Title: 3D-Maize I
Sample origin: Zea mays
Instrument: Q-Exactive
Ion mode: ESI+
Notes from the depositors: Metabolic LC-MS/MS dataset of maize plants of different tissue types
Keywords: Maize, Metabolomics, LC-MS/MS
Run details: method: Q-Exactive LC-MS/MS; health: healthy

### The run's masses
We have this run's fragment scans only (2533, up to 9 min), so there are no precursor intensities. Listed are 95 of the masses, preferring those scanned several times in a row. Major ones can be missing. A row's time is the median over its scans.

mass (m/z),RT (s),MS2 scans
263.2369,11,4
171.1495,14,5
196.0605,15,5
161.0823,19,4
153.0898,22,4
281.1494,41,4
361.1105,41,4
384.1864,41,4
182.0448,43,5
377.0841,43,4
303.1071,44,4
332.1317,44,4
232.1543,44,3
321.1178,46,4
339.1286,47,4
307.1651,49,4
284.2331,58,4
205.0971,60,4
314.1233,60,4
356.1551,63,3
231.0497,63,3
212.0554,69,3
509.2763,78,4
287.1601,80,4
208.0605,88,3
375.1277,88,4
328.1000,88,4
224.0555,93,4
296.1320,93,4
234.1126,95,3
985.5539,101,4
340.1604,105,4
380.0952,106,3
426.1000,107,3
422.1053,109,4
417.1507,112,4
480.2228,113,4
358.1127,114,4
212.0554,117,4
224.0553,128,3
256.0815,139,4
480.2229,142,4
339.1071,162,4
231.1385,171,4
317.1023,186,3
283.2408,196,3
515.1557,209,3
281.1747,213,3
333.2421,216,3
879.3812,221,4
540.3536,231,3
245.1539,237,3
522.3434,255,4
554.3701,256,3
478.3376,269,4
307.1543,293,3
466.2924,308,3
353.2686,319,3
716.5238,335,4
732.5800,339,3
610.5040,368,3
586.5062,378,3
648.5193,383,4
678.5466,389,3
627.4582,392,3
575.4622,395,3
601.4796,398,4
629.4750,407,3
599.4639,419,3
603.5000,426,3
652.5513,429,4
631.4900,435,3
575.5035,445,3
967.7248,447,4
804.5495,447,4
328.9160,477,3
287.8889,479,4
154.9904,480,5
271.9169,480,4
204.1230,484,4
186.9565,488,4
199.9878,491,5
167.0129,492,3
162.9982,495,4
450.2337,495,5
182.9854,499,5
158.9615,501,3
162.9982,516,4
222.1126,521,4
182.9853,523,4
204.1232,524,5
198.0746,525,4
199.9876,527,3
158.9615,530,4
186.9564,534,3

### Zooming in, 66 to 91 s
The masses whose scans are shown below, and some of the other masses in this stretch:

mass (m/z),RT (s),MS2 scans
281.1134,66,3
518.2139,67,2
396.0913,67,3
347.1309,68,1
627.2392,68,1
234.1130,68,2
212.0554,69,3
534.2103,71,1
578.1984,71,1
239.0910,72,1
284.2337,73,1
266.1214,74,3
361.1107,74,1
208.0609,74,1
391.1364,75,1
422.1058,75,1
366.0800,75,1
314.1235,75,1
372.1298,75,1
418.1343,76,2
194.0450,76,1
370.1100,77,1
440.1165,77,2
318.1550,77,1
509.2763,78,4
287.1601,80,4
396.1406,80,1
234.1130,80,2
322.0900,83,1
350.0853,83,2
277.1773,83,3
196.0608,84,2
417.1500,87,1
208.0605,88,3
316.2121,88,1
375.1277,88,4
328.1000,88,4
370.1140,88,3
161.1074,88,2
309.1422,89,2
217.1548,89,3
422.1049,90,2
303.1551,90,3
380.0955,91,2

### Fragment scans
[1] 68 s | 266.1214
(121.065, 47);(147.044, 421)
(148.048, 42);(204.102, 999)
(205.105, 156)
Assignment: Ion C14H20NO2S+, likely [M]+ of C14H20NO2S; structure open. (p = 0.87).
Peak formulas, by exact mass: 204.102 C12H14NO2+ loss of C2H6S; 147.044 C9H7O2+ loss of C5H13NS; 121.065 C8H9O+ loss of C6H11NOS
Possible structures for C14H20NO2S [M]+ (probability): C[S+](C)CCCNC(=O)C=Cc1ccc(O)cc1 (in silico) 24%; not listed 76%

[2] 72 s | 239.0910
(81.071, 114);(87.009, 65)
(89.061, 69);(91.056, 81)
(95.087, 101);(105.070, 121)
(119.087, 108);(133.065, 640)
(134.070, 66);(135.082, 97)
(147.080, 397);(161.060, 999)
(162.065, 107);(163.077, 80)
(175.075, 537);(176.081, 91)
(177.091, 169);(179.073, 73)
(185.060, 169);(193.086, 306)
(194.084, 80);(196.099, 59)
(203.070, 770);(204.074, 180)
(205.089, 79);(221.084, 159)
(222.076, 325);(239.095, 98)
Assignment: Ion C12H15O5+, likely [M+H]+ of C12H14O5; structure open. (p = 0.97).
Peak formulas, by exact mass: 239.095 C12H15O5+ (precursor); 203.070 C12H11O3+ loss of 2 H2O; 193.086 C11H13O3+ loss of CH2O2; 185.060 C12H9O2+ loss of 3 H2O; 177.091 C11H13O2+ loss of CH2O3; 175.075 C11H11O2+ loss of CH2O2 + H2O; 161.060 C10H9O2+ loss of C2H6O3; 147.080 C10H11O+ loss of C2H4O4; 133.065 C9H9O+ loss of C3H6O4; 105.070 C8H9+ loss of C4H6O5

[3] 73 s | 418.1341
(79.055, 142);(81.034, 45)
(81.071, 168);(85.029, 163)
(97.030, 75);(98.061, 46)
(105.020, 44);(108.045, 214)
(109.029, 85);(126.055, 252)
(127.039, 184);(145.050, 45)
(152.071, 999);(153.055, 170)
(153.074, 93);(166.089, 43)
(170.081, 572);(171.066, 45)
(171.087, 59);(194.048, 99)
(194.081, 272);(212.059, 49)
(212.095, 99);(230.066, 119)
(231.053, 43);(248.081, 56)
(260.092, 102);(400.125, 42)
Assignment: Ion C17H24NO11+, likely [M+H]+ of C17H23NO11; structure open. (p = 0.85).
Peak formulas, by exact mass: 400.125 C17H22NO10+ loss of H2O; 260.092 C14H14NO4+; 230.066 C9H12NO6+ loss of C8H12O5; 194.081 C10H12NO3+; 171.066 C8H11O4+; 170.081 C8H12NO3+; 153.055 C8H9O3+; 152.071 C8H10NO2+; 145.050 C6H9O4+; 127.039 C6H7O3+; 126.055 C6H8NO2+; 109.029 C6H5O2+; 108.045 C6H6NO+; 98.061 C5H8NO+; 85.029 C4H5O2+; 81.034 C5H5O+; 79.055 C6H7+

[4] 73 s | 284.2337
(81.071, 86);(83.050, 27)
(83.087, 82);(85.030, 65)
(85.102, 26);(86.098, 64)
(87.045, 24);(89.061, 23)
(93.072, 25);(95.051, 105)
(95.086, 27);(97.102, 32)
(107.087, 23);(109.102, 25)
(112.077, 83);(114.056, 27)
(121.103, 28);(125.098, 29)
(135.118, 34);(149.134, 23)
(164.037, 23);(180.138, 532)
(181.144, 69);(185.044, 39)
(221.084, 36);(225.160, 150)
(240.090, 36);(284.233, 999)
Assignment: Precursor loses C3H9N to 225.160. Fragments with one fitting formula: 95.086 C7H11+. Formula: undetermined. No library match.

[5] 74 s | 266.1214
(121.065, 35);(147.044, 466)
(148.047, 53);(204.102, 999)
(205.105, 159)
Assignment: Ion C14H20NO2S+, likely [M]+ of C14H20NO2S; structure open. (p = 0.87).
Peak formulas, by exact mass: 204.102 C12H14NO2+ loss of C2H6S; 147.044 C9H7O2+ loss of C5H13NS
Possible structures for C14H20NO2S [M]+ (probability): C[S+](C)CCCNC(=O)C=Cc1ccc(O)cc1 (in silico) 24%; not listed 76%

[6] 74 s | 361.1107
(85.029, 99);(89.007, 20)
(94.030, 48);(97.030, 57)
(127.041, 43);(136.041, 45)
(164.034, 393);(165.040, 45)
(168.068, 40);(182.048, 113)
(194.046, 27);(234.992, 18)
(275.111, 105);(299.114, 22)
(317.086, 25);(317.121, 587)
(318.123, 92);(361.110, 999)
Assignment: Ion C13H22NaO10+, likely [M+Na]+ of C13H22O10; structure open. (p = 0.80).
Peak formulas, by exact mass: 361.110 C13H22NaO10+ (precursor); 317.121 C12H22NaO8+ loss of CO2; 275.111 C10H20NaO7+ loss of C3H2O3; 85.029 C4H5O2+
Possible structures for C13H22O10 [M+Na]+ (probability): CC(O)C(C)OC1OC(COC(=O)CC(=O)O)C(O)C(O)C1O (in silico) 14%; not listed 86%

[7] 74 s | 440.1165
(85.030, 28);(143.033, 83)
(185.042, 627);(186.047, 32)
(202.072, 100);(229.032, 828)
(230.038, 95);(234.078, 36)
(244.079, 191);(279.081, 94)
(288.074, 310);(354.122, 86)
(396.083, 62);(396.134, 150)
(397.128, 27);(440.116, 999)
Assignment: Appears at about the same time as scan 3, and the two masses fit one molecule, C17H23NO11, as [M+H]+ there and [M+Na]+ here. The ion is then C17H23NNaO11+.
Peak formulas, by exact mass: 440.116 C17H23NNaO11+ (precursor); 244.079 C8H15NNaO6+ loss of C9H8O5; 229.032 C7H10NaO7+; 202.072 C8H12NO5+; 185.042 C6H10NaO5+; 143.033 C6H7O4+

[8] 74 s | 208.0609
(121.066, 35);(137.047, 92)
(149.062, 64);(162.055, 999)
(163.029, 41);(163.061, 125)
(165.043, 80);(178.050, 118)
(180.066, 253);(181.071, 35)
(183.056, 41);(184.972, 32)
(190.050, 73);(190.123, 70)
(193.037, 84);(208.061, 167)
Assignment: Ion C10H10NO4+, likely [M+H]+ of C10H9NO4; structure open. (p = 0.88).
Peak formulas, by exact mass: 208.061 C10H10NO4+ (precursor); 190.050 C10H8NO3+ loss of H2O; 180.066 C9H10NO3+ loss of CO; 178.050 C9H8NO3+ loss of CH2O; 162.055 C9H8NO2+ loss of CH2O2

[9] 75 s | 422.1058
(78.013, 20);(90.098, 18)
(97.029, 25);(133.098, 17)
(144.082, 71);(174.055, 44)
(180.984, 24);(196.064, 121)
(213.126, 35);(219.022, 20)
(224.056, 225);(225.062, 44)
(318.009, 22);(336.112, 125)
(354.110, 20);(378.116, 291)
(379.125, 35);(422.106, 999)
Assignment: Ion C17H21NNaO10+, likely [M+Na]+ of C17H21NO10; structure open. This scan alone may not settle the call. (p = 0.88).
Peak formulas, by exact mass: 422.106 C17H21NNaO10+ (precursor); 378.116 C16H21NNaO8+ loss of CO2; 224.056 C10H10NO5+ loss of C7H11NaO5; 213.126 C13H18NaO+; 174.055 C10H8NO2+; 97.029 C5H5O2+

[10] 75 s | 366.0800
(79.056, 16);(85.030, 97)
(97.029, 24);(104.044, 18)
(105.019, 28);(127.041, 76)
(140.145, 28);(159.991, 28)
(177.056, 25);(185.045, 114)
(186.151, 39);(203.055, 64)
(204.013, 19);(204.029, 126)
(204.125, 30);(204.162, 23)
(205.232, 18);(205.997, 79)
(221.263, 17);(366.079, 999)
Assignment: Ion formula probably C14H17NNaO9+.

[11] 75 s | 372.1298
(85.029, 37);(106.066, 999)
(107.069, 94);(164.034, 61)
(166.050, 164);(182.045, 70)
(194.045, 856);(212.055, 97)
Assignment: Tentative formulas, best first: C16H22NO9+ 0.67. Under C16H22NO9+: assigned ions: 212.055 C9H10NO5+, 194.045 C9H8NO4+, 182.045 C8H8NO4+, 166.050 C8H8NO3+, 164.034 C8H6NO3+. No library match.

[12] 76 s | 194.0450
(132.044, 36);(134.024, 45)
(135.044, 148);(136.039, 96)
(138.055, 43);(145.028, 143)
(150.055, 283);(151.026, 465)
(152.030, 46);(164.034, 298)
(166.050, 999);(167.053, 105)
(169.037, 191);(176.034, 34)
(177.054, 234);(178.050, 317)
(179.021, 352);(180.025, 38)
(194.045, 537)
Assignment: Composition C9H8NO4+; not identified further. (p = 1.00).
Peak formulas, by exact mass: 194.045 C9H8NO4+ (precursor); 179.021 C8H5NO4+•; 169.037 C7H7NO4+•; 166.050 C8H8NO3+ loss of CO; 164.034 C8H6NO3+ loss of CH2O; 151.026 C7H5NO3+•; 150.055 C8H8NO2+ loss of CO2; 138.055 C7H8NO2+ loss of C2O2; 136.039 C7H6NO2+ loss of C2H2O2; 135.044 C8H7O2+ loss of CHNO2; 134.024 C7H4NO2+ loss of C2H4O2

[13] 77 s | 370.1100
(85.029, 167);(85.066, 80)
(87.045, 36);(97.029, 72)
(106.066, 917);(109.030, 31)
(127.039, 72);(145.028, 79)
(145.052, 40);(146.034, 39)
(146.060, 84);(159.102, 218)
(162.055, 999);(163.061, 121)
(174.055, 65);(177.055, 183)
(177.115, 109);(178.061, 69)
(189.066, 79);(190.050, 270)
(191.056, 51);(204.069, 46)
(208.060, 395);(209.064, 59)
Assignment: Fragments with one fitting formula: 127.039 C6H7O3+, 106.066 C7H8N+, 97.029 C5H5O2+, 85.029 C4H5O2+. Formula: undetermined. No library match.

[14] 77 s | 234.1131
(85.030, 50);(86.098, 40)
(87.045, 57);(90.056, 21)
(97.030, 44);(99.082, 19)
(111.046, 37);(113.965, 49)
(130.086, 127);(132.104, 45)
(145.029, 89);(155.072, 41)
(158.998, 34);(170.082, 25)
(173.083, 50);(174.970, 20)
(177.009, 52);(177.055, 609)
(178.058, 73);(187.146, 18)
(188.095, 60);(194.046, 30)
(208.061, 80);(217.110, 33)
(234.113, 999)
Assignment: Ion formula probably C13H16NO3+. This scan alone may not settle the call. (p = 0.73).
Peak formulas, by exact mass: 234.113 C13H16NO3+ (precursor); 177.055 C10H9O3+ loss of C3H7N; 170.082 C8H12NO3+ loss of C5H4; 145.029 C9H5O2+ loss of C4H11NO; 130.086 C6H12NO2+ loss of C7H4O

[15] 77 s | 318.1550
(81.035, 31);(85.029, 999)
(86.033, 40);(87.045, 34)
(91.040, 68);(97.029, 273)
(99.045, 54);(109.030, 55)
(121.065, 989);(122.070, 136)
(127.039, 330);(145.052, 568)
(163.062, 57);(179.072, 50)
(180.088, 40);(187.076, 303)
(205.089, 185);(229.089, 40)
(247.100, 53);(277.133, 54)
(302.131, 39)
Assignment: C14H20O7, seen as [M+NH4]+. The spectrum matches Salidroside, OCC1OC(OCCc2ccc(O)cc2)C(O)C(O)C1O (MSI level 2). Ambiguous: 2-[4-(2-hydroxyethyl)phenoxy]-6-(hydroxymethyl)oxane-3,4,5-triol (OCCc1ccc(OC2OC(CO)C(O)C(O)C2O)cc1) fits too.
Peak formulas, by exact mass: 187.076 C12H11O2+; 127.039 C6H7O3+ loss of C8H17NO4; 121.065 C8H9O+ loss of C6H15NO6; 99.045 C5H7O2+; 97.029 C5H5O2+; 91.040 C3H7O3+; 85.029 C4H5O2+; 81.035 C5H5O+

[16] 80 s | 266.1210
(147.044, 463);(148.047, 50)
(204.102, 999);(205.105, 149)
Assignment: Ion C14H20NO2S+, likely [M]+ of C14H20NO2S; structure open. (p = 0.87).
Peak formulas, by exact mass: 204.102 C12H14NO2+ loss of C2H6S; 147.044 C9H7O2+ loss of C5H13NS
Possible structures for C14H20NO2S [M]+ (probability): C[S+](C)CCCNC(=O)C=Cc1ccc(O)cc1 (in silico) 24%; not listed 76%

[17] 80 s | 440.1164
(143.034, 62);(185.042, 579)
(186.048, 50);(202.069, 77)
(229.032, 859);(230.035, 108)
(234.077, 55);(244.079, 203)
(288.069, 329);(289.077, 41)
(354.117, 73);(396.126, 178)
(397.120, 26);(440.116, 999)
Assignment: Comes out with scan 3, and together they fit one molecule, C17H23NO11, as [M+H]+ there and [M+Na]+ here. That would make the ion C17H23NNaO11+.
Peak formulas, by exact mass: 440.116 C17H23NNaO11+ (precursor); 396.126 C16H23NNaO9+ loss of CO2; 354.117 C14H21NNaO8+ loss of C3H2O3; 289.077 C8H17O11+ loss of C9H6NNa; 288.069 C9H15NNaO8+ loss of C8H8O3; 244.079 C8H15NNaO6+ loss of C9H8O5; 234.077 C12H12NO4+; 229.032 C7H10NaO7+; 202.069 C6H13NNaO5+; 185.042 C6H10NaO5+; 143.034 C6H7O4+

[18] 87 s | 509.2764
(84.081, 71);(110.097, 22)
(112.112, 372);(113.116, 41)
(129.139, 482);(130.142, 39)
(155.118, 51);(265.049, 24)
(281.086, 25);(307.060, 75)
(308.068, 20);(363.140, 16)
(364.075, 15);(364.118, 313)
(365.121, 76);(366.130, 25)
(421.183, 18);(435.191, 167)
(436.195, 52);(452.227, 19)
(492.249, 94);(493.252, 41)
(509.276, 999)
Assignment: Ion C28H37N4O5+, likely [M+H]+ of C28H36N4O5; structure open. (p = 0.97).
Peak formulas, by exact mass: 509.276 C28H37N4O5+ (precursor); 492.249 C28H34N3O5+ loss of NH3; 435.191 C25H27N2O5+ loss of C3H10N2; 364.118 C21H18NO5+ loss of C7H19N3; 308.068 C16H10N3O4+; 265.049 C16H9O4+; 155.118 C8H15N2O+; 129.139 C7H17N2+; 112.112 C7H14N+; 110.097 C7H12N+; 84.081 C5H10N+

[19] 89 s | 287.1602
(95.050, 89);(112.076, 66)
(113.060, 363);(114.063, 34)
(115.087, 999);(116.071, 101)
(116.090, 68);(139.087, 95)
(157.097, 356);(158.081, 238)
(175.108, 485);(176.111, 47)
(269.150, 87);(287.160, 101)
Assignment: Ion C13H23N2O5+, likely [M+H]+ of C13H22N2O5; structure open. (p = 0.99).
Peak formulas, by exact mass: 287.160 C13H23N2O5+ (precursor); 269.150 C13H21N2O4+ loss of H2O; 175.108 C7H15N2O3+ loss of C6H8O2; 158.081 C7H12NO3+ loss of C6H11NO2; 157.097 C7H13N2O2+ loss of C6H10O3; 139.087 C7H11N2O+ loss of C6H12O4; 116.071 C5H10NO2+ loss of C8H13NO3; 115.087 C5H11N2O+ loss of C8H12O4; 113.060 C6H9O2+ loss of C7H14N2O3; 112.076 C6H10NO+ loss of C7H13NO4; 95.050 C6H7O+ loss of C7H16N2O4
Possible structures for C13H22N2O5 [M+H]+ (probability): CC(=O)NC(CCCNC(=O)C=C(C)CCO)C(=O)O (in silico) 16%; CC(=O)CCCC(=O)NCCCC(NC(C)=O)C(=O)O (in silico) 3%; not listed 81%

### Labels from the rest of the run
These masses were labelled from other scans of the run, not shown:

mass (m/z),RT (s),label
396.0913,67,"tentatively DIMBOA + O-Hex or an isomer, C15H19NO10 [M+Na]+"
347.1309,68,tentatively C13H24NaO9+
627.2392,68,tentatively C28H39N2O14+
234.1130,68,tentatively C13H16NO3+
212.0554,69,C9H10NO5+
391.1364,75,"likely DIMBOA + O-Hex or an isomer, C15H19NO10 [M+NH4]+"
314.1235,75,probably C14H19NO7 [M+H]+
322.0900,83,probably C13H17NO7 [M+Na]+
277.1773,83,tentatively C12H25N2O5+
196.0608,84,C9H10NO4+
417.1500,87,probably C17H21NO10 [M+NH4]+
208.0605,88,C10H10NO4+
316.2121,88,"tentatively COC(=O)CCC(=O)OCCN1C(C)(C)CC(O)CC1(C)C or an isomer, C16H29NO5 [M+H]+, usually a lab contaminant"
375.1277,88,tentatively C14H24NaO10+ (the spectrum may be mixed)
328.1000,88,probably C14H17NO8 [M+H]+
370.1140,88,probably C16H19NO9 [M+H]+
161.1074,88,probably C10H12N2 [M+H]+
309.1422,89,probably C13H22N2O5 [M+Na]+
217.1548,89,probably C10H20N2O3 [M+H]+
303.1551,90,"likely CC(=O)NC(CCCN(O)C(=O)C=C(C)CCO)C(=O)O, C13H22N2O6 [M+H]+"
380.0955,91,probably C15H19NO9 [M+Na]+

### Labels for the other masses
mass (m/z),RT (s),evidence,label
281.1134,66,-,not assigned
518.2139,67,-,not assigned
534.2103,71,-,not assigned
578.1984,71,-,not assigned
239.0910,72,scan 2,probably C12H14O5 [M+H]+
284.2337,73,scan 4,not assigned
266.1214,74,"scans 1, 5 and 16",probably C14H20NO2S [M]+
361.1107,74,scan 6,probably C13H22O10 [M+Na]+
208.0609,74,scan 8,probably C10H9NO4 [M+H]+
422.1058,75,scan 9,probably C17H21NO10 [M+Na]+
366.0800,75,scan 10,tentatively C14H17NNaO9+
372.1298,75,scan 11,not assigned
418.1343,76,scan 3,probably C17H23NO11 [M+H]+
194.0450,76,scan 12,C9H8NO4+
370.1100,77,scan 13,not assigned
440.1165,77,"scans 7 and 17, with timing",probably [M+Na]+ of the molecule that gives 418.1343 (C17H23NO11)
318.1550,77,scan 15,"putatively Salidroside or an isomer, C14H20O7 [M+NH4]+"
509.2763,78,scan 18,probably C28H36N4O5 [M+H]+
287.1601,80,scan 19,probably C13H22N2O5 [M+H]+
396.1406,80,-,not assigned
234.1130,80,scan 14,tentatively C13H16NO3+
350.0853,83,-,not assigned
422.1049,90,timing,probably [M+Na]+ of the molecule that gives 417.1500 (C17H21NO10)

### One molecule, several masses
- At 76 s, 2 masses probably come from one molecule, C17H23NO11: 418.1343 [M+H]+ and 440.1165 [M+Na]+.
- At 87 s, 2 masses probably come from one molecule, C17H21NO10: 417.1500 [M+NH4]+ and 422.1049 [M+Na]+.